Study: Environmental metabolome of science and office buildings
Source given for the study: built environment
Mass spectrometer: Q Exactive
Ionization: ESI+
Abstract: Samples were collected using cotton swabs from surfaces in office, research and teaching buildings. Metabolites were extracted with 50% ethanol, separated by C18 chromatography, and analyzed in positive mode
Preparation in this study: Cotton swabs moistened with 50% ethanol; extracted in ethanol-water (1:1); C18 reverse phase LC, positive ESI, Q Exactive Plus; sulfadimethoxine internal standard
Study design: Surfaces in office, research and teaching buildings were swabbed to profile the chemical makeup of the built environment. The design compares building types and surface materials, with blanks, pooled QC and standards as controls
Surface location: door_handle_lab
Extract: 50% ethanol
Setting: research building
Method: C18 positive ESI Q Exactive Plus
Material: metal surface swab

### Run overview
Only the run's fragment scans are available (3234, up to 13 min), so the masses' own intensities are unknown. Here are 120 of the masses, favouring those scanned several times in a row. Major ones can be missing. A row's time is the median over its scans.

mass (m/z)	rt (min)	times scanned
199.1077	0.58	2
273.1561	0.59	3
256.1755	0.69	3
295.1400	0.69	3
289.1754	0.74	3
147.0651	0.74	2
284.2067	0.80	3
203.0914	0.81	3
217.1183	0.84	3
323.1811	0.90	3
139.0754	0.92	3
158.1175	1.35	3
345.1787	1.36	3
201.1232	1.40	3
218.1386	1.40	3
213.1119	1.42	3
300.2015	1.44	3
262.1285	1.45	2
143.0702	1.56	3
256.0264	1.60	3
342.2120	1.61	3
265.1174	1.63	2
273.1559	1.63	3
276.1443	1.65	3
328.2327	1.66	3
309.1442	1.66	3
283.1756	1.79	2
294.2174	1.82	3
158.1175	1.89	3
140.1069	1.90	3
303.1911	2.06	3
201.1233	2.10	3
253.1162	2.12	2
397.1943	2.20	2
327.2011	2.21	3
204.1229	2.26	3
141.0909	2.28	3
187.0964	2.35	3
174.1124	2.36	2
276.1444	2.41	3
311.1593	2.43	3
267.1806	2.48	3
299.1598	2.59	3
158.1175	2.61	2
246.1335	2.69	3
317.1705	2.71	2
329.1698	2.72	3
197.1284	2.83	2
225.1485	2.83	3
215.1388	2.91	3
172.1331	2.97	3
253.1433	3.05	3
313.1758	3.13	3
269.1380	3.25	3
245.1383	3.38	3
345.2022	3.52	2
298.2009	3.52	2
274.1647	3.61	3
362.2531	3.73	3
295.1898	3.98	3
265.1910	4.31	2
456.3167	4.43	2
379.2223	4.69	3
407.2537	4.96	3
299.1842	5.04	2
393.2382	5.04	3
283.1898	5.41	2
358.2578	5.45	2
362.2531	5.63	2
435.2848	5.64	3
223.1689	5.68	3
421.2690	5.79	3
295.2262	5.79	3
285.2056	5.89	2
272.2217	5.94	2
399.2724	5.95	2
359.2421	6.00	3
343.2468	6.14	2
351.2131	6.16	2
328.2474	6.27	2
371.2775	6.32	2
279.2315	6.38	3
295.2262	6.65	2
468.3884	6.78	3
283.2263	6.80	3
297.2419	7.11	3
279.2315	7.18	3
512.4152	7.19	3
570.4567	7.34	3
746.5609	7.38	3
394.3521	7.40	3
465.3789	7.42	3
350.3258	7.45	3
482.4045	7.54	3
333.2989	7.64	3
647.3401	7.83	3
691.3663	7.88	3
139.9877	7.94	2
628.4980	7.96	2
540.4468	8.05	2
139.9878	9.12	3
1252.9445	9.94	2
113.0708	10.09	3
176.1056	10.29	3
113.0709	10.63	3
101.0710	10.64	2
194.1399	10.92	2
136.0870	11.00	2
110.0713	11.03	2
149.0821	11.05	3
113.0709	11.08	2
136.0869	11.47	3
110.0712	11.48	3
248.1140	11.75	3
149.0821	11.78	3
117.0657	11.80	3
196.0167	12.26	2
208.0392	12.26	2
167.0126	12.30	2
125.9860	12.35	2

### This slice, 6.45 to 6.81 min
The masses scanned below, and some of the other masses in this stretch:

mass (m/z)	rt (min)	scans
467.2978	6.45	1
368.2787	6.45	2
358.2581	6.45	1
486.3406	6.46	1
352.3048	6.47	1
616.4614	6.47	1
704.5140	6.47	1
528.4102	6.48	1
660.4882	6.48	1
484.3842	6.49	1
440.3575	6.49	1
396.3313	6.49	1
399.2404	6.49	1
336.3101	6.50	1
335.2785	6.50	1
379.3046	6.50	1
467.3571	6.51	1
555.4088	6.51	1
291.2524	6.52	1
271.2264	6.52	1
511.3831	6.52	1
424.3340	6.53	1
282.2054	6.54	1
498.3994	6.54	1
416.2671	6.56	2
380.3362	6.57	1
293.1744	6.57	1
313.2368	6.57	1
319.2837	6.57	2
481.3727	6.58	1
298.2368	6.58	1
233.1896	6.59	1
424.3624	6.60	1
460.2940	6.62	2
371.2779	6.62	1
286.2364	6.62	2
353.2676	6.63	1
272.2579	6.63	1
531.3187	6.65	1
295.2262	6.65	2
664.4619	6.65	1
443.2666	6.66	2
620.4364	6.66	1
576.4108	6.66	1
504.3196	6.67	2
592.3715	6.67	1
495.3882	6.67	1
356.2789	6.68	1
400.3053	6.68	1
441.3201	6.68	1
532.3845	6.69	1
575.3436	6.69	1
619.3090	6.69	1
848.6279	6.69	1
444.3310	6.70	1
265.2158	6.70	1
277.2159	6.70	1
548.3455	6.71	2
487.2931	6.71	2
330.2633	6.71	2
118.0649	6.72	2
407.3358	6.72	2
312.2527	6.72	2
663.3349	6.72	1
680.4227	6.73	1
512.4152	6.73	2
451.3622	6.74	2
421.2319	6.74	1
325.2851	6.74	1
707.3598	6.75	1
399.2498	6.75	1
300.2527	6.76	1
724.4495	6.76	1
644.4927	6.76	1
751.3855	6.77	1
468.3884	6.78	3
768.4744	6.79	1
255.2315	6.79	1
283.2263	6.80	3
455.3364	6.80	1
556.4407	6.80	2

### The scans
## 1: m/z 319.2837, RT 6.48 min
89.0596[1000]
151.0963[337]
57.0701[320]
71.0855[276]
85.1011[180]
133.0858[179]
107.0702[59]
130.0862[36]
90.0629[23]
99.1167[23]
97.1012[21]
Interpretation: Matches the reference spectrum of Triethylene Glycol Monododecyl Ether. Formula C18H38O4, ion [M+H]+, structure CCCCCCCCCCCCOCCOCCOCCO. Branching and double-bond position are not determined by this spectrum.
Peaks:
  151.0963 = C6H15O4+
  107.0702 = C4H11O3+
  99.1167 = C7H15+
  97.1012 = C7H13+
  85.1011 = C6H13+
  71.0855 = C5H11+
  57.0701 = C4H9+

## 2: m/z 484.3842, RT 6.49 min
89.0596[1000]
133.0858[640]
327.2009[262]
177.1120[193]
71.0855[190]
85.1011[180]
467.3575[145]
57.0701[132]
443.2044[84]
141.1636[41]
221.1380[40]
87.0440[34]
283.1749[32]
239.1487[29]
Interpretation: Tentatively CCCCCCCCCCOCCOCCOCCOCCOCCOCCOCCO or a related isomer (C24H50O8, [M+NH4]+). Class: Organooxygen compounds.
Peaks:
  467.3575 = C24H51O8+ (loss of NH3)
  327.2009 = C14H31O8+
  221.1380 = C10H21O5+
  177.1120 = C8H17O4+
  141.1636 = C10H21+
  133.0858 = C6H13O3+
  89.0596 = C4H9O2+
  85.1011 = C6H13+
  71.0855 = C5H11+
  57.0701 = C4H9+

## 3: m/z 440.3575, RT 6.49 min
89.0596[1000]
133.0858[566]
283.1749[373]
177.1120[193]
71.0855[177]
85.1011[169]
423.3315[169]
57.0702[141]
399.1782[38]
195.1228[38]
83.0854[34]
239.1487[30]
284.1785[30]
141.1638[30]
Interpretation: Likely formula C22H46O7 ([M+NH4]+, ion C22H50NO7+). Class: Organooxygen compounds.
Chance of each structure for C22H46O7 [M+NH4]+:
  CCCCCCCCCCOCCOCCOCCOCCOCCOCCO, p=0.45
  CC(C)CCCCCCCOCCOCCOCCOCCOCCOCCO, p=0.06
  other, p=0.49
Peaks:
  423.3315 = C22H47O7+ (loss of NH3)
  283.1749 = C12H27O7+
  177.1120 = C8H17O4+
  133.0858 = C6H13O3+
  89.0596 = C4H9O2+
  85.1011 = C6H13+
  71.0855 = C5H11+
  57.0702 = C4H9+

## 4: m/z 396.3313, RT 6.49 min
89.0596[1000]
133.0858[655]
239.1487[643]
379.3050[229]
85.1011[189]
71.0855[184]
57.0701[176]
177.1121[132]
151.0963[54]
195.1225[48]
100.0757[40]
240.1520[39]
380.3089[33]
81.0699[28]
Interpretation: Tentatively 2-[2-[2-[2-(2-decoxyethoxy)ethoxy]ethoxy]ethoxy]ethanol, CCCCCCCCCCOCCOCCOCCOCCOCCO or a related isomer (C20H42O6, [M+NH4]+). Class: Organooxygen compounds.
Peaks:
  379.3050 = C20H43O6+ (loss of NH3)
  239.1487 = C10H23O6+
  195.1225 = C8H19O5+
  177.1121 = C8H17O4+
  151.0963 = C6H15O4+
  133.0858 = C6H13O3+
  89.0596 = C4H9O2+
  85.1011 = C6H13+
  71.0855 = C5H11+
  57.0701 = C4H9+

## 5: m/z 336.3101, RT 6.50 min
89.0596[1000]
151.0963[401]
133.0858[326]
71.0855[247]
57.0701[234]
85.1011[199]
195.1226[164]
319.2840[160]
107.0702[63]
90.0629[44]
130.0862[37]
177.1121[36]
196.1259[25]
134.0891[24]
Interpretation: Elutes with scan 1, and the two masses fit one molecule, C18H38O4, as [M+H]+ there and [M+NH4]+ here. [M+NH4]+ of C18H38O4: Triethylene Glycol Monododecyl Ether, CCCCCCCCCCCCOCCOCCOCCO, or an isomer much like it. Class: Organooxygen compounds.
Chance of each structure for C18H38O4 [M+NH4]+:
  Triethylene Glycol Monododecyl Ether, CCCCCCCCCCCCOCCOCCOCCO, p=0.35
  2-[2-[2-(10-methylundecoxy)ethoxy]ethoxy]ethanol, CC(C)CCCCCCCCCOCCOCCOCCO, p=0.06
  2-[2-[2-(3-methylundecoxy)ethoxy]ethoxy]ethanol, CCCCCCCCC(C)CCOCCOCCOCCO, p=0.05
  2-[2-[2-(9-methylundecoxy)ethoxy]ethoxy]ethanol, CCC(C)CCCCCCCCOCCOCCOCCO, p=0.04
  2-[2-[2-(5-methylundecoxy)ethoxy]ethoxy]ethanol, CCCCCCC(C)CCCCOCCOCCOCCO, p=0.03
  other, p=0.47
Peaks:
  319.2840 = C18H39O4+ (loss of NH3)
  151.0963 = C6H15O4+
  107.0702 = C4H11O3+
  85.1011 = C6H13+
  71.0855 = C5H11+
  57.0701 = C4H9+

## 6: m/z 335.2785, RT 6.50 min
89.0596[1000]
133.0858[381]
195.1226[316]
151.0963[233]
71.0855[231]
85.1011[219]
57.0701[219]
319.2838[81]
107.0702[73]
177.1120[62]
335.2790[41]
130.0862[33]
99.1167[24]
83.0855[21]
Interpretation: Likely formula C18H38O5 ([M+H]+, ion C18H39O5+). Class: Organooxygen compounds.
Chance of each structure for C18H38O5 [M+H]+:
  2-[2-[2-(2-decoxyethoxy)ethoxy]ethoxy]ethanol, CCCCCCCCCCOCCOCCOCCOCCO, p=0.44
  2-[2-[2-[2-(8-methylnonoxy)ethoxy]ethoxy]ethoxy]ethanol, CC(C)CCCCCCCOCCOCCOCCOCCO, p=0.04
  2-[2-[2-[2-(3-methylnonoxy)ethoxy]ethoxy]ethoxy]ethanol, CCCCCCC(C)CCOCCOCCOCCOCCO, p=0.03
  other, p=0.49
Peaks:
  335.2790 = precursor
  195.1226 = C8H19O5+
  151.0963 = C6H15O4+
  107.0702 = C4H11O3+
  85.1011 = C6H13+
  71.0855 = C5H11+
  57.0701 = C4H9+

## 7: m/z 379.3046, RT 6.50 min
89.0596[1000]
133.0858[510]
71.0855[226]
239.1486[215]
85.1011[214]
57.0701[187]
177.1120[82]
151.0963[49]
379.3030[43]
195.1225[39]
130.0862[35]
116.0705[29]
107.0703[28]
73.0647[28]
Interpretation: Appears at about the same time as scan 4, and together they fit one molecule, C20H42O6, as [M+NH4]+ there and [M+H]+ here. So this ion is probably C20H43O6+.
Peaks:
  379.3030 = precursor
  239.1486 = C10H23O6+
  177.1120 = C8H17O4+
  151.0963 = C6H15O4+
  133.0858 = C6H13O3+
  89.0596 = C4H9O2+
  85.1011 = C6H13+
  71.0855 = C5H11+
  57.0701 = C4H9+

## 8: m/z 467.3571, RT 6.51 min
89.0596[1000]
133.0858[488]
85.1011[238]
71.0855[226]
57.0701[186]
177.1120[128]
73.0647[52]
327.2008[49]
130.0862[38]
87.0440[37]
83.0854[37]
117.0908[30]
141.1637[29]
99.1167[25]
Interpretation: Appears at about the same time as scan 2, and the two masses fit one molecule, C24H50O8, as [M+NH4]+ there and [M+H]+ here. The ion is then C24H51O8+.
Chance of each structure for C24H50O8 [M+H]+:
  CCCCCCCCCCOCCOCCOCCOCCOCCOCCOCCO, p=0.47
  other, p=0.53
Peaks:
  327.2008 = C14H31O8+
  177.1120 = C8H17O4+
  133.0858 = C6H13O3+
  89.0596 = C4H9O2+
  85.1011 = C6H13+
  73.0647 = C4H9O+
  71.0855 = C5H11+
  57.0701 = C4H9+

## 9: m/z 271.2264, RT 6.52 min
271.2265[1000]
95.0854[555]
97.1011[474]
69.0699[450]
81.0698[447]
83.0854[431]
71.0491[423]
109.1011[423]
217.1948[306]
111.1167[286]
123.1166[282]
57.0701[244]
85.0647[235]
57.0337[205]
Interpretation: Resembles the [M+H]+ spectrum of FA 16:1 (m/z 255.2319); the precursor differs by +O. (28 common, 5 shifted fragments) Likely C16H30O3, observed as [M+H]+. Reads as an extra oxygen (hydroxylated or oxidized form). The formula is firmer than the structure.
Peaks:
  271.2265 = precursor
  123.1166 = C9H15+
  111.1167 = C8H15+
  109.1011 = C8H13+
  97.1011 = C7H13+
  95.0854 = C7H11+
  85.0647 = C5H9O+
  83.0854 = C6H11+
  81.0698 = C6H9+
  71.0491 = C4H7O+
  69.0699 = C5H9+
  57.0701 = C4H9+
  57.0337 = C3H5O+

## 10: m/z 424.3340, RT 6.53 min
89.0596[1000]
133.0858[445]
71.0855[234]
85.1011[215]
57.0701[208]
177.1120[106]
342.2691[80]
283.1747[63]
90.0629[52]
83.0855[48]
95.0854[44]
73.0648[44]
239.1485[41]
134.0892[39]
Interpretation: Ion formula probably C22H47O7+. What was isolated is the M+1 isotope of that ion.

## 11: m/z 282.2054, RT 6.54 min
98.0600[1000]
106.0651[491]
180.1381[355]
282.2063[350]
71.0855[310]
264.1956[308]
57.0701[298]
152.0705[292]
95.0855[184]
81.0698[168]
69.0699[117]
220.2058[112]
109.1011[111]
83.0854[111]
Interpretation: Composition C16H28NO3+; not identified further.
Peaks:
  282.2063 = precursor
  264.1956 = C16H26NO2+ (loss of H2O)
  220.2058 = C15H26N+ (loss of CH2O3)
  180.1381 = C11H18NO+
  152.0705 = C8H10NO2+
  109.1011 = C8H13+
  106.0651 = C7H8N+
  98.0600 = C5H8NO+
  95.0855 = C7H11+
  83.0854 = C6H11+
  81.0698 = C6H9+
  71.0855 = C5H11+
  69.0699 = C5H9+
  57.0701 = C4H9+

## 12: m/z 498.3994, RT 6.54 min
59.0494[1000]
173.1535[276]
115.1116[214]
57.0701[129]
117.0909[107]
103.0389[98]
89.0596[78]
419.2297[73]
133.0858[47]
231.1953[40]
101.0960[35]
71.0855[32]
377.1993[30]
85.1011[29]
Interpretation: Likely formula C25H52O8 ([M+NH4]+, ion C25H56NO8+). Class: Organooxygen compounds.
Chance of each structure for C25H52O8 [M+NH4]+:
  CCCCOCC(C)OCC(C)OCC(C)OCC(C)OCC(C)OCC(C)OCC(C)O, p=0.36
  CCCCOC(C)COC(C)COC(C)COC(C)COC(C)COC(C)COC(C)CO, p=0.07
  CCC(C)OCC(C)OCC(C)OCC(C)OCC(C)OCC(C)OCC(C)OCC(C)O, p=0.05
  CC(C)COC(C)COC(C)COC(C)COC(C)COC(C)COC(C)COC(C)CO, p=0.04
  other, p=0.48
Peaks:
  173.1535 = C10H21O2+
  133.0858 = C6H13O3+
  117.0909 = C6H13O2+
  115.1116 = C7H15O+
  103.0389 = C4H7O3+
  89.0596 = C4H9O2+
  59.0494 = C3H7O+
  57.0701 = C4H9+

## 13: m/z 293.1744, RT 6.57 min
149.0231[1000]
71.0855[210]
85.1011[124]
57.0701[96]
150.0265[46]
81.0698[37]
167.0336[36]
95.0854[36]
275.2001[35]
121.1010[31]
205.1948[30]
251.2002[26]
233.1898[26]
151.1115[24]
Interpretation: Likely formula C17H24O4 ([M+H]+, ion C17H25O4+). Class: Benzene and substituted derivatives.
Peaks:
  149.0231 = C8H5O3+
  85.1011 = C6H13+
  71.0855 = C5H11+
  57.0701 = C4H9+

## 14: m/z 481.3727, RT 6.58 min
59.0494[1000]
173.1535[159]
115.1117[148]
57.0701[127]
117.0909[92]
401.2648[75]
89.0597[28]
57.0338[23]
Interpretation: Elutes with scan 12, and together they fit one molecule, C25H52O8, as [M+NH4]+ there and [M+H]+ here. The ion is then C25H53O8+.
Peaks:
  173.1535 = C10H21O2+
  117.0909 = C6H13O2+
  115.1117 = C7H15O+
  59.0494 = C3H7O+
  57.0701 = C4H9+
  57.0338 = C3H5O+

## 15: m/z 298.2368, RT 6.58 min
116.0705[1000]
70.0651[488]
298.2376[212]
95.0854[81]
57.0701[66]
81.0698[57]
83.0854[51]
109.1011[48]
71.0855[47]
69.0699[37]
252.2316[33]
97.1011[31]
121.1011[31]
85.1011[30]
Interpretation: Likely formula C17H31NO3 ([M+H]+, ion C17H32NO3+). Class: Carboxylic acids and derivatives.
Peaks:
  298.2376 = precursor
  116.0705 = C5H10NO2+
  109.1011 = C8H13+
  95.0854 = C7H11+
  83.0854 = C6H11+
  81.0698 = C6H9+
  71.0855 = C5H11+
  70.0651 = C4H8N+
  57.0701 = C4H9+

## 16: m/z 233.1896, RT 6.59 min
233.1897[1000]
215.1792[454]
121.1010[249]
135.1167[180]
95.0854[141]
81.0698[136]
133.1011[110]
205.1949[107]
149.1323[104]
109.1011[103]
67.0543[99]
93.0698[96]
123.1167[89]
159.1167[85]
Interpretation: Composition C16H25O+; not identified further.
Peaks:
  233.1897 = precursor
  215.1792 = C16H23+ (loss of H2O)
  205.1949 = C15H25+ (loss of CO)
  159.1167 = C12H15+ (loss of C4H10O)
  149.1323 = C11H17+ (loss of C5H8O)
  135.1167 = C10H15+ (loss of C6H10O)
  133.1011 = C10H13+
  123.1167 = C9H15+
  121.1010 = C9H13+
  109.1011 = C8H13+
  95.0854 = C7H11+
  93.0698 = C7H9+
  81.0698 = C6H9+
  67.0543 = C5H7+

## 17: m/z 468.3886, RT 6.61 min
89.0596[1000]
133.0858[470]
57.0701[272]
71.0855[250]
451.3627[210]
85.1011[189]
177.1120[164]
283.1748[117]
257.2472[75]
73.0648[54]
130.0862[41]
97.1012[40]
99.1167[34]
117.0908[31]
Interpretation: Tentatively Hexaethylene glycol monododecyl ether, CCCCCCCCCCCCOCCOCCOCCOCCOCCOCCO or a related isomer (C24H50O7, [M+NH4]+). Class: Organooxygen compounds.
Peaks:
  451.3627 = C24H51O7+ (loss of NH3)
  283.1748 = C12H27O7+
  257.2472 = C16H33O2+
  97.1012 = C7H13+
  85.1011 = C6H13+
  73.0648 = C4H9O+
  71.0855 = C5H11+
  57.0701 = C4H9+

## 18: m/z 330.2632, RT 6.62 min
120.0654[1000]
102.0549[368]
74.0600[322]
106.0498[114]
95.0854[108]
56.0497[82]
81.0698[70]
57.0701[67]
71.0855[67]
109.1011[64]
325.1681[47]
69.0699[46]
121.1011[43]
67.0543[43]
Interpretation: Likely formula C18H35NO4 ([M+H]+, ion C18H36NO4+). Class: Carboxylic acids and derivatives.
Peaks:
  121.1011 = C9H13+
  120.0654 = C4H10NO3+
  109.1011 = C8H13+
  106.0498 = C3H8NO3+
  102.0549 = C4H8NO2+
  95.0854 = C7H11+
  81.0698 = C6H9+
  74.0600 = C3H8NO+
  71.0855 = C5H11+
  69.0699 = C5H9+
  67.0543 = C5H7+
  57.0701 = C4H9+
  56.0497 = C3H6N+

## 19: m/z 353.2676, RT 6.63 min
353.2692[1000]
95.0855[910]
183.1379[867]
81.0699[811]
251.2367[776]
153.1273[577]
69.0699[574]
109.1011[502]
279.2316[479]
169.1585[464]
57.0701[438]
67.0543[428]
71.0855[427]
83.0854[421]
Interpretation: Composition C21H37O4+; not identified further.
Peaks:
  353.2692 = precursor
  279.2316 = C18H31O2+ (loss of C3H6O2)
  251.2367 = C17H31O+
  183.1379 = C11H19O2+
  169.1585 = C11H21O+
  153.1273 = C10H17O+
  109.1011 = C8H13+
  95.0855 = C7H11+
  83.0854 = C6H11+
  81.0699 = C6H9+
  71.0855 = C5H11+
  69.0699 = C5H9+
  67.0543 = C5H7+
  57.0701 = C4H9+

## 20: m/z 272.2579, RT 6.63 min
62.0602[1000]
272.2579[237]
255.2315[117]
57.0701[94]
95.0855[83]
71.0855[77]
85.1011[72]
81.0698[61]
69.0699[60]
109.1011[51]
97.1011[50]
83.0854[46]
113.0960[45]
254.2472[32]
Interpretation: N-acylethanolamine; NAE 14:0; C16H33NO2; [M+H]+.
Peaks:
  272.2579 = precursor
  255.2315 = C16H31O2+ (loss of NH3)
  113.0960 = C7H13O+
  109.1011 = C8H13+
  97.1011 = C7H13+
  95.0855 = C7H11+
  85.1011 = C6H13+
  83.0854 = C6H11+
  81.0698 = C6H9+
  71.0855 = C5H11+
  69.0699 = C5H9+
  62.0602 = C2H8NO+
  57.0701 = C4H9+

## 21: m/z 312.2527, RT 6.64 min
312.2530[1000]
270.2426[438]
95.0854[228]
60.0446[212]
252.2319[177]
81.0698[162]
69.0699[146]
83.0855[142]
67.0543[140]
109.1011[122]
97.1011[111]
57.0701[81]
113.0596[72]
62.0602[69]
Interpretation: Composition C18H34NO3+; not identified further.
Peaks:
  312.2530 = precursor
  270.2426 = C16H32NO2+ (loss of C2H2O)
  252.2319 = C16H30NO+ (loss of C2H4O2)
  113.0596 = C6H9O2+
  109.1011 = C8H13+
  97.1011 = C7H13+
  95.0854 = C7H11+
  83.0855 = C6H11+
  81.0698 = C6H9+
  69.0699 = C5H9+
  67.0543 = C5H7+
  62.0602 = C2H8NO+
  60.0446 = C2H6NO+
  57.0701 = C4H9+

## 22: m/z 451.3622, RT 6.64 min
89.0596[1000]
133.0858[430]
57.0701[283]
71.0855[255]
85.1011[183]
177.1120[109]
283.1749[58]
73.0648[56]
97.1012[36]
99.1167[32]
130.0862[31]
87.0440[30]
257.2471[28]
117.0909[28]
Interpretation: Appears at about the same time as scan 17, and together they fit one molecule, C24H50O7, as [M+NH4]+ there and [M+H]+ here. That would make the ion C24H51O7+.
Peaks:
  283.1749 = C12H27O7+
  85.1011 = C6H13+
  73.0648 = C4H9O+
  71.0855 = C5H11+
  57.0701 = C4H9+

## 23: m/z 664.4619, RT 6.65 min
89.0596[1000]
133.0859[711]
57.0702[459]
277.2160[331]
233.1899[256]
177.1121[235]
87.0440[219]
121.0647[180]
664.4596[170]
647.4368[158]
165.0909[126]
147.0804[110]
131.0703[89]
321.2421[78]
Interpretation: Composition C34H66NO11+; not identified further.
Peaks:
  664.4596 = precursor
  647.4368 = C34H63O11+ (loss of NH3)
  321.2421 = C20H33O3+
  277.2160 = C18H29O2+
  233.1899 = C16H25O+
  177.1121 = C8H17O4+
  165.0909 = C10H13O2+
  147.0804 = C10H11O+
  133.0859 = C6H13O3+
  131.0703 = C6H11O3+
  121.0647 = C8H9O+
  89.0596 = C4H9O2+
  87.0440 = C4H7O2+
  57.0702 = C4H9+

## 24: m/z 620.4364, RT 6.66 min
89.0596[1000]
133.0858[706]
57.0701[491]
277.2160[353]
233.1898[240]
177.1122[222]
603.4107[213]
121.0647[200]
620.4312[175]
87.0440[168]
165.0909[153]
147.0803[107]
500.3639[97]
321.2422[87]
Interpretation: Level 3: related to the [M+NH4]+ ion of Nonoxynol-9, CCCCCCCCCc1ccc(OCCOCCOCCOCCOCCOCCOCCOCCOCCO)cc1, with -CH2 (-14.0157 Da). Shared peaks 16, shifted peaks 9. That gives C32H58O10 ([M+NH4]+). Reads as one CH2 fewer (demethylated form or lower homolog). The formula is firmer than the structure.
Peaks:
  620.4312 = precursor
  603.4107 = C32H59O10+ (loss of NH3)
  321.2422 = C20H33O3+
  277.2160 = C18H29O2+
  233.1898 = C16H25O+
  177.1122 = C8H17O4+
  165.0909 = C10H13O2+
  147.0803 = C10H11O+
  133.0858 = C6H13O3+
  121.0647 = C8H9O+
  89.0596 = C4H9O2+
  87.0440 = C4H7O2+
  57.0701 = C4H9+

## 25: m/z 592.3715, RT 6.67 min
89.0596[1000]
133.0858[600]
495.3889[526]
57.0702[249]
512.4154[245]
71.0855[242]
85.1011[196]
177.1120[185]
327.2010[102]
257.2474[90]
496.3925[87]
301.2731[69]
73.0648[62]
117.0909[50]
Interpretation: Tentatively CCCCCCCCCCCCOCCOCCOCCOCCOCCOCCOCCOS(=O)(=O)O or a related isomer (C26H54O11S, [M+NH4]+). Class: Organic sulfuric acids and derivatives.
Peaks:
  495.3889 = C26H55O8+ (loss of H3NO3S)
  327.2010 = C14H31O8+
  301.2731 = C18H37O3+
  257.2474 = C16H33O2+
  177.1120 = C8H17O4+
  133.0858 = C6H13O3+
  117.0909 = C6H13O2+
  89.0596 = C4H9O2+
  85.1011 = C6H13+
  73.0648 = C4H9O+
  71.0855 = C5H11+
  57.0702 = C4H9+

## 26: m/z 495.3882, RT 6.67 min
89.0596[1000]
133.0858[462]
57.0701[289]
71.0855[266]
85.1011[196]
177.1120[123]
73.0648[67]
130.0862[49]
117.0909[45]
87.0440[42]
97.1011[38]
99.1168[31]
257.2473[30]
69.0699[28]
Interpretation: Composition C26H55O8+; not identified further. Class: Organooxygen compounds.
Peaks:
  177.1120 = C8H17O4+
  133.0858 = C6H13O3+
  117.0909 = C6H13O2+
  89.0596 = C4H9O2+
  87.0440 = C4H7O2+
  85.1011 = C6H13+
  73.0648 = C4H9O+
  71.0855 = C5H11+
  57.0701 = C4H9+

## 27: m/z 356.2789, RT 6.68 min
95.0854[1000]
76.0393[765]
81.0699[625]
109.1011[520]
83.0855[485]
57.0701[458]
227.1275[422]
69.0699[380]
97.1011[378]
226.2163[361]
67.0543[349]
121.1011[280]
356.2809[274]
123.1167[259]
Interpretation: Composition C20H38NO4+; not identified further. Class: Carboxylic acids and derivatives.
Peaks:
  356.2809 = precursor
  227.1275 = C12H19O4+
  226.2163 = C14H28NO+
  123.1167 = C9H15+
  121.1011 = C9H13+
  109.1011 = C8H13+
  97.1011 = C7H13+
  95.0854 = C7H11+
  83.0855 = C6H11+
  81.0699 = C6H9+
  76.0393 = C2H6NO2+
  69.0699 = C5H9+
  67.0543 = C5H7+
  57.0701 = C4H9+

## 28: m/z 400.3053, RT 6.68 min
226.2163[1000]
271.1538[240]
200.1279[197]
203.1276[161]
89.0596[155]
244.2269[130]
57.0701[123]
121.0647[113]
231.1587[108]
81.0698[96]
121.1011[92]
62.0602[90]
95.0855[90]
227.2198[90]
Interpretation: Ion formula probably C22H42NO5+.
Peaks:
  271.1538 = C14H23O5+
  244.2269 = C14H30NO2+
  231.1587 = C12H23O4+
  226.2163 = C14H28NO+
  203.1276 = C10H19O4+
  200.1279 = C10H18NO3+
  121.1011 = C9H13+
  121.0647 = C8H9O+
  95.0855 = C7H11+
  81.0698 = C6H9+
  57.0701 = C4H9+

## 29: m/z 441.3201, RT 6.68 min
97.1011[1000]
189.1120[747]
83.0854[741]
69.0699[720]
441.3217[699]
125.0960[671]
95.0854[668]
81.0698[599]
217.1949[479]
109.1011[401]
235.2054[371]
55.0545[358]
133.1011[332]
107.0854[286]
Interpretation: Ion formula probably C25H45O6+.
Peaks:
  441.3217 = precursor
  235.2054 = C16H27O+
  217.1949 = C16H25+
  189.1120 = C9H17O4+
  133.1011 = C10H13+
  125.0960 = C8H13O+
  109.1011 = C8H13+
  107.0854 = C8H11+
  97.1011 = C7H13+
  95.0854 = C7H11+
  83.0854 = C6H11+
  81.0698 = C6H9+
  69.0699 = C5H9+
  55.0545 = C4H7+

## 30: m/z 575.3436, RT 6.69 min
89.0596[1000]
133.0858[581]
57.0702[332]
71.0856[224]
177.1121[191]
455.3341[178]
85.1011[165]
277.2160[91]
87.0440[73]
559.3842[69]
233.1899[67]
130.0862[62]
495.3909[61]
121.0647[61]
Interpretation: Elutes with scan 25, and the two masses fit one molecule, C26H54O11S, as [M+NH4]+ there and [M+H]+ here. Tentatively CCCCCCCCCCCCOCCOCCOCCOCCOCCOCCOCCOS(=O)(=O)O or a related isomer (C26H54O11S, [M+H]+).
Peaks:
  277.2160 = C18H29O2+
  233.1899 = C16H25O+
  177.1121 = C8H17O4+
  133.0858 = C6H13O3+
  121.0647 = C8H9O+
  89.0596 = C4H9O2+
  87.0440 = C4H7O2+
  85.1011 = C6H13+
  71.0856 = C5H11+
  57.0702 = C4H9+

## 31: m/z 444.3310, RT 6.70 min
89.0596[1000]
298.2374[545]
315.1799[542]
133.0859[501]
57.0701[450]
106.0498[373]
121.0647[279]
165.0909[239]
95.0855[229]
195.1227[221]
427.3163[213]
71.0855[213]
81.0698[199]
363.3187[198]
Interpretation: Composition C24H46NO6+; not identified further.
Peaks:
  315.1799 = C16H27O6+
  298.2374 = C17H32NO3+
  195.1227 = C8H19O5+
  165.0909 = C10H13O2+
  121.0647 = C8H9O+
  95.0855 = C7H11+
  81.0698 = C6H9+
  71.0855 = C5H11+
  57.0701 = C4H9+

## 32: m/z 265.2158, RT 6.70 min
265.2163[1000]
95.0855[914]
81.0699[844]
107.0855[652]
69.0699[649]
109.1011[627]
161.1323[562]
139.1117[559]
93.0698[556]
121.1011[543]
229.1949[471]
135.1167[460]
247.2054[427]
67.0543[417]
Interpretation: Composition C17H29O2+; not identified further.
Peaks:
  265.2163 = precursor
  247.2054 = C17H27O+ (loss of H2O)
  229.1949 = C17H25+ (loss of 2 H2O)
  161.1323 = C12H17+
  139.1117 = C9H15O+
  135.1167 = C10H15+
  121.1011 = C9H13+
  109.1011 = C8H13+
  107.0855 = C8H11+
  95.0855 = C7H11+
  93.0698 = C7H9+
  81.0699 = C6H9+
  69.0699 = C5H9+
  67.0543 = C5H7+

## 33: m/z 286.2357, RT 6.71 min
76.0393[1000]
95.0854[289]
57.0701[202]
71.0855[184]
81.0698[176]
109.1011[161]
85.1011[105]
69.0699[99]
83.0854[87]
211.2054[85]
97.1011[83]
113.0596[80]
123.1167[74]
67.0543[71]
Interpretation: [M+H]+ of C16H31NO3: Gly-C14:0, CCCCCCCCCCCCCC(=O)NCC(=O)O, or an isomer much like it. Class: Carboxylic acids and derivatives.
Peaks:
  211.2054 = C14H27O+ (loss of C2H5NO2)
  123.1167 = C9H15+
  113.0596 = C6H9O2+
  109.1011 = C8H13+
  97.1011 = C7H13+
  95.0854 = C7H11+
  85.1011 = C6H13+
  83.0854 = C6H11+
  81.0698 = C6H9+
  76.0393 = C2H6NO2+
  71.0855 = C5H11+
  69.0699 = C5H9+
  67.0543 = C5H7+
  57.0701 = C4H9+

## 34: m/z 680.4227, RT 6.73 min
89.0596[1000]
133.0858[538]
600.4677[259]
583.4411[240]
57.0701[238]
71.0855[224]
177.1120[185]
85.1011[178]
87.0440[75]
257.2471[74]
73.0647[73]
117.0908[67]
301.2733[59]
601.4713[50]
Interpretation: Tentatively CCCCCCCCCCCCOCCOCCOCCOCCOCCOCCOCCOCCOCCOS(=O)(=O)O or a related isomer (C30H62O13S, [M+NH4]+). Class: Organic sulfuric acids and derivatives.
Peaks:
  583.4411 = C30H63O10+ (loss of H3NO3S)
  301.2733 = C18H37O3+
  257.2471 = C16H33O2+
  177.1120 = C8H17O4+
  133.0858 = C6H13O3+
  117.0908 = C6H13O2+
  89.0596 = C4H9O2+
  87.0440 = C4H7O2+
  85.1011 = C6H13+
  73.0647 = C4H9O+
  71.0855 = C5H11+
  57.0701 = C4H9+

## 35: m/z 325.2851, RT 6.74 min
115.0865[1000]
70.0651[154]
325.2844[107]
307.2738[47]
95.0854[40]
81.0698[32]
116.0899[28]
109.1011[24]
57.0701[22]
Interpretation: Composition C19H37N2O2+; not identified further. Class: Carboxylic acids and derivatives.
Peaks:
  325.2844 = precursor
  307.2738 = C19H35N2O+ (loss of H2O)
  115.0865 = C5H11N2O+
  70.0651 = C4H8N+

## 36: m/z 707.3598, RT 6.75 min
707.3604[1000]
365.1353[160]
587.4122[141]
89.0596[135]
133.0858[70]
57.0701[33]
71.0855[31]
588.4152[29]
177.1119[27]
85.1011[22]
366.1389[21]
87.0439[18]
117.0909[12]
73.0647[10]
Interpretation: Appears at about the same time as scan 34, and together they fit one molecule, C30H62O13S, as [M+NH4]+ there and [M+2Na-H]+ here. From this scan alone: Small ions: 133.0858 C6H13O3+, 117.0909 C6H13O2+, 89.0596 C4H9O2+, 87.0439 C4H7O2+, 85.1011 C6H13+, 73.0647 C4H9O+, 71.0855 C5H11+, 57.0701 C4H9+. No formula scored well. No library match.

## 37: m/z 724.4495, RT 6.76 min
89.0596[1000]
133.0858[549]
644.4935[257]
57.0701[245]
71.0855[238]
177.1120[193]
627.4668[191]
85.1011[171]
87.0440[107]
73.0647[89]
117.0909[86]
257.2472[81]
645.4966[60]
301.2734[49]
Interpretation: Tentatively CCCCCCCCCCCCOCCOCCOCCOCCOCCOCCOCCOCCOCCOCCOS(=O)(=O)O or a related isomer (C32H66O14S, [M+NH4]+). Class: Organic sulfuric acids and derivatives.
Peaks:
  627.4668 = C32H67O11+ (loss of H3NO3S)
  301.2734 = C18H37O3+
  257.2472 = C16H33O2+
  177.1120 = C8H17O4+
  133.0858 = C6H13O3+
  117.0909 = C6H13O2+
  89.0596 = C4H9O2+
  87.0440 = C4H7O2+
  85.1011 = C6H13+
  73.0647 = C4H9O+
  71.0855 = C5H11+
  57.0701 = C4H9+

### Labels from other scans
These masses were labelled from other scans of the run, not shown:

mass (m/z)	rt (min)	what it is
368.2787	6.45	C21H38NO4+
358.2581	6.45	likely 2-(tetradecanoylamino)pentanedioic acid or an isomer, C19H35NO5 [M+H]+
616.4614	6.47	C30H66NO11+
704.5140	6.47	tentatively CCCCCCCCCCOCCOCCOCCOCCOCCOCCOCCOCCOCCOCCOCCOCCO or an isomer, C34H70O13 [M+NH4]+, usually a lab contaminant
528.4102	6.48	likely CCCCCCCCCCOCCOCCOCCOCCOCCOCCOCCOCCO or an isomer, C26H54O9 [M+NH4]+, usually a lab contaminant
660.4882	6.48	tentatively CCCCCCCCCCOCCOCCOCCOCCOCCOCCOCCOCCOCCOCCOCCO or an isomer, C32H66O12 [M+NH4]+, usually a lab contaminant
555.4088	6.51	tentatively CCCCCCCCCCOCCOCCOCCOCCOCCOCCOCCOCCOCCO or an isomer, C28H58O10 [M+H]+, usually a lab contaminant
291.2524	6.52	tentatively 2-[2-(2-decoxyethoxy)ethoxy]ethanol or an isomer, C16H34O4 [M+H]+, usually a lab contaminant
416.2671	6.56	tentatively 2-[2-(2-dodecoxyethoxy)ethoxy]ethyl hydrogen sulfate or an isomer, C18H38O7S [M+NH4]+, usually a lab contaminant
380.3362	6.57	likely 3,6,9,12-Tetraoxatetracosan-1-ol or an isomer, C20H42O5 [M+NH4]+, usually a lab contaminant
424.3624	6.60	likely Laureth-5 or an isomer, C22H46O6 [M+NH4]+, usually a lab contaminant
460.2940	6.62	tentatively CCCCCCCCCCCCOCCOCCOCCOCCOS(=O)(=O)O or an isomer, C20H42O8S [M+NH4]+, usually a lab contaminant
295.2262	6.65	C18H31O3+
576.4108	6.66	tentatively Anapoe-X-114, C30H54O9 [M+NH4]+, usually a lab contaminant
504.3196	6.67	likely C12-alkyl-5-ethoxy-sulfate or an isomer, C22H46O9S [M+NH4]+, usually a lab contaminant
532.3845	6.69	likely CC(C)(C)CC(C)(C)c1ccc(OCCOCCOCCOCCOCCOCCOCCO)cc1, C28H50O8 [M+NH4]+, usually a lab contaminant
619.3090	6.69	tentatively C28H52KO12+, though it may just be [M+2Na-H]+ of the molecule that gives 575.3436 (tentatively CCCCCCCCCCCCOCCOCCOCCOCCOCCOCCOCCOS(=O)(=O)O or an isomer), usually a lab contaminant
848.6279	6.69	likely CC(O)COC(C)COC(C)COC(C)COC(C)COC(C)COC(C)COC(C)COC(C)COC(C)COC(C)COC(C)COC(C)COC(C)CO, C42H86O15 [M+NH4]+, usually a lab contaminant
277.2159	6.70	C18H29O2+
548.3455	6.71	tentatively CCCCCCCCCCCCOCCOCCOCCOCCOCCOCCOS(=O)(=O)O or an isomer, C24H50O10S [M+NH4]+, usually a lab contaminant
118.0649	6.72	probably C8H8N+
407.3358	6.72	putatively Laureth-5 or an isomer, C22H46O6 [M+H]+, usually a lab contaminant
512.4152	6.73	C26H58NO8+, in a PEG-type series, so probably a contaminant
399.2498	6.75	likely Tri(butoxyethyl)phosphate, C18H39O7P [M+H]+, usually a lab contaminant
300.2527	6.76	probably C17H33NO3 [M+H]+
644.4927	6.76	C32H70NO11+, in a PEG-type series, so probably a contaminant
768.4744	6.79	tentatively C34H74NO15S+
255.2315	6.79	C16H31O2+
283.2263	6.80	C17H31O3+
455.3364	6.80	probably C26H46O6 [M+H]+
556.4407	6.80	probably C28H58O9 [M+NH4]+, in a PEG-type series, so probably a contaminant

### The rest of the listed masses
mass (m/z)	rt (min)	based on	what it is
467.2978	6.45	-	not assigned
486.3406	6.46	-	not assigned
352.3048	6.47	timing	probably [M+NH4]+ of the molecule that gives 335.2785 (C18H38O5)
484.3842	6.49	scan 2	tentatively CCCCCCCCCCOCCOCCOCCOCCOCCOCCOCCO or an isomer, C24H50O8 [M+NH4]+, usually a lab contaminant
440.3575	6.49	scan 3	probably C22H46O7 [M+NH4]+
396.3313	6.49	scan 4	tentatively 2-[2-[2-[2-(2-decoxyethoxy)ethoxy]ethoxy]ethoxy]ethanol or an isomer, C20H42O6 [M+NH4]+, usually a lab contaminant
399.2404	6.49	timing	probably [M+H]+ of the molecule that gives 416.2671 (C18H38O7S), usually a lab contaminant
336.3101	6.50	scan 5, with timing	probably [M+NH4]+ of the molecule that gives 319.2837 (putatively Triethylene Glycol Monododecyl Ether or an isomer), usually a lab contaminant
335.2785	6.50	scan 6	probably C18H38O5 [M+H]+
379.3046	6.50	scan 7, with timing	probably [M+H]+ of the molecule that gives 396.3313 (C20H42O6), usually a lab contaminant
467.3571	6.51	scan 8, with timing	probably [M+H]+ of the molecule that gives 484.3842 (tentatively CCCCCCCCCCOCCOCCOCCOCCOCCOCCOCCO or an isomer), usually a lab contaminant
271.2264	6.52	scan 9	probably C16H30O3 [M+H]+
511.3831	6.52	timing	probably [M+H]+ of the molecule that gives 528.4102 (likely CCCCCCCCCCOCCOCCOCCOCCOCCOCCOCCOCCO or an isomer), usually a lab contaminant
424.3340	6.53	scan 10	perhaps an isotope peak of C22H47O7+
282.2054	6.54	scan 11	C16H28NO3+
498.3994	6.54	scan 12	probably C25H52O8 [M+NH4]+
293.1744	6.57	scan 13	probably C17H24O4 [M+H]+
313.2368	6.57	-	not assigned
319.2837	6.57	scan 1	putatively Triethylene Glycol Monododecyl Ether or an isomer, C18H38O4 [M+H]+, usually a lab contaminant
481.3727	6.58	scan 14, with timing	probably [M+H]+ of the molecule that gives 498.3994 (C25H52O8)
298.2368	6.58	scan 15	probably C17H31NO3 [M+H]+
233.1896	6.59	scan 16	C16H25O+
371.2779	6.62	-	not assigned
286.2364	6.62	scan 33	Gly-C14:0 or an isomer, C16H31NO3 [M+H]+
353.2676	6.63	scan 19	C21H37O4+
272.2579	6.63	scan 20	NAE 14:0, C16H33NO2 [M+H]+
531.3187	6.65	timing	probably [M+H]+ of the molecule that gives 548.3455 (tentatively CCCCCCCCCCCCOCCOCCOCCOCCOCCOCCOS(=O)(=O)O or an isomer), usually a lab contaminant
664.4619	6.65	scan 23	C34H66NO11+
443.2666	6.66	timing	probably [M+H]+ of the molecule that gives 460.2940 (tentatively CCCCCCCCCCCCOCCOCCOCCOCCOS(=O)(=O)O or an isomer), usually a lab contaminant
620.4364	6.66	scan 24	probably C32H58O10 [M+NH4]+
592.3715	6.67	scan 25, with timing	probably [M+NH4]+ of the molecule that gives 575.3436 (tentatively CCCCCCCCCCCCOCCOCCOCCOCCOCCOCCOCCOS(=O)(=O)O or an isomer), usually a lab contaminant
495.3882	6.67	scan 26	C26H55O8+, in a PEG-type series, so probably a contaminant
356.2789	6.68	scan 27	C20H38NO4+
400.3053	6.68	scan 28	tentatively C22H42NO5+
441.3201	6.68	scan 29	tentatively C25H45O6+
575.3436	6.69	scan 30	tentatively CCCCCCCCCCCCOCCOCCOCCOCCOCCOCCOCCOS(=O)(=O)O or an isomer, C26H54O11S [M+H]+, usually a lab contaminant
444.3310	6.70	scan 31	C24H46NO6+
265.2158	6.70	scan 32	C17H29O2+
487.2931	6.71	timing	probably [M+H]+ of the molecule that gives 504.3196 (likely C12-alkyl-5-ethoxy-sulfate or an isomer), usually a lab contaminant
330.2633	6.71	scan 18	probably C18H35NO4 [M+H]+
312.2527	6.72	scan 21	C18H34NO3+
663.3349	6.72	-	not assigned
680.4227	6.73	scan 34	tentatively CCCCCCCCCCCCOCCOCCOCCOCCOCCOCCOCCOCCOCCOS(=O)(=O)O or an isomer, C30H62O13S [M+NH4]+, usually a lab contaminant
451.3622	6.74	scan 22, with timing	probably [M+H]+ of the molecule that gives 468.3884 (tentatively Hexaethylene glycol monododecyl ether or an isomer), usually a lab contaminant
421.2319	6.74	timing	probably [M+Na]+ of the molecule that gives 399.2498 (likely Tri(butoxyethyl)phosphate), usually a lab contaminant
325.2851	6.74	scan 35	C19H37N2O2+
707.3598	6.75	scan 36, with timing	probably [M+2Na-H]+ of the molecule that gives 680.4227 (C30H62O13S), usually a lab contaminant
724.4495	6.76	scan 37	tentatively CCCCCCCCCCCCOCCOCCOCCOCCOCCOCCOCCOCCOCCOCCOS(=O)(=O)O or an isomer, C32H66O14S [M+NH4]+, usually a lab contaminant
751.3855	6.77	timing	probably [M+2Na-H]+ of the molecule that gives 724.4495 (C32H66O14S), usually a lab contaminant
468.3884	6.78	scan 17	tentatively Hexaethylene glycol monododecyl ether or an isomer, C24H50O7 [M+NH4]+, usually a lab contaminant

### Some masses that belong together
- At 6.48 min, 2 masses probably come from one molecule, likely CCCCCCCCCCOCCOCCOCCOCCOCCOCCOCCOCCO or an isomer (C26H54O9), usually a lab contaminant: 528.4102 [M+NH4]+ and 511.3831 [M+H]+.
- At 6.49 min, 2 masses probably come from one molecule, tentatively CCCCCCCCCCOCCOCCOCCOCCOCCOCCOCCO or an isomer (C24H50O8), usually a lab contaminant: 484.3842 [M+NH4]+ and 467.3571 [M+H]+.
- At 6.49 min, 2 masses probably come from one molecule, tentatively 2-[2-[2-[2-(2-decoxyethoxy)ethoxy]ethoxy]ethoxy]ethanol or an isomer (C20H42O6), usually a lab contaminant: 396.3313 [M+NH4]+ and 379.3046 [M+H]+.
- At 6.50 min, 2 masses probably come from one molecule, C18H38O5: 335.2785 [M+H]+ and 352.3048 [M+NH4]+.
- At 6.54 min, 2 masses probably come from one molecule, C25H52O8: 498.3994 [M+NH4]+ and 481.3727 [M+H]+.
- At 6.56 min, 2 masses probably come from one molecule, tentatively 2-[2-(2-dodecoxyethoxy)ethoxy]ethyl hydrogen sulfate or an isomer (C18H38O7S), usually a lab contaminant: 416.2671 [M+NH4]+ and 399.2404 [M+H]+.
- At 6.57 min, 2 masses probably come from one molecule, putatively Triethylene Glycol Monododecyl Ether or an isomer (C18H38O4), usually a lab contaminant: 319.2837 [M+H]+ and 336.3101 [M+NH4]+.
- At 6.62 min, 2 masses probably come from one molecule, tentatively CCCCCCCCCCCCOCCOCCOCCOCCOS(=O)(=O)O or an isomer (C20H42O8S), usually a lab contaminant: 460.2940 [M+NH4]+ and 443.2666 [M+H]+.
- At 6.67 min, 2 masses probably come from one molecule, likely C12-alkyl-5-ethoxy-sulfate or an isomer (C22H46O9S), usually a lab contaminant: 504.3196 [M+NH4]+ and 487.2931 [M+H]+.
- At 6.69 min, 2 masses probably come from one molecule, tentatively CCCCCCCCCCCCOCCOCCOCCOCCOCCOCCOCCOS(=O)(=O)O or an isomer (C26H54O11S), usually a lab contaminant: 575.3436 [M+H]+ and 592.3715 [M+NH4]+.
- At 6.71 min, 2 masses probably come from one molecule, tentatively CCCCCCCCCCCCOCCOCCOCCOCCOCCOCCOS(=O)(=O)O or an isomer (C24H50O10S), usually a lab contaminant: 548.3455 [M+NH4]+ and 531.3187 [M+H]+.
- At 6.73 min, 2 masses probably come from one molecule, tentatively CCCCCCCCCCCCOCCOCCOCCOCCOCCOCCOCCOCCOCCOS(=O)(=O)O or an isomer (C30H62O13S), usually a lab contaminant: 680.4227 [M+NH4]+ and 707.3598 [M+2Na-H]+.
- At 6.75 min, 2 masses probably come from one molecule, likely Tri(butoxyethyl)phosphate (C18H39O7P), usually a lab contaminant: 399.2498 [M+H]+ and 421.2319 [M+Na]+.
- At 6.76 min, 2 masses probably come from one molecule, tentatively CCCCCCCCCCCCOCCOCCOCCOCCOCCOCCOCCOCCOCCOCCOS(=O)(=O)O or an isomer (C32H66O14S), usually a lab contaminant: 724.4495 [M+NH4]+ and 751.3855 [M+2Na-H]+.
- At 6.78 min, 2 masses probably come from one molecule, tentatively Hexaethylene glycol monododecyl ether or an isomer (C24H50O7), usually a lab contaminant: 468.3884 [M+NH4]+ and 451.3622 [M+H]+.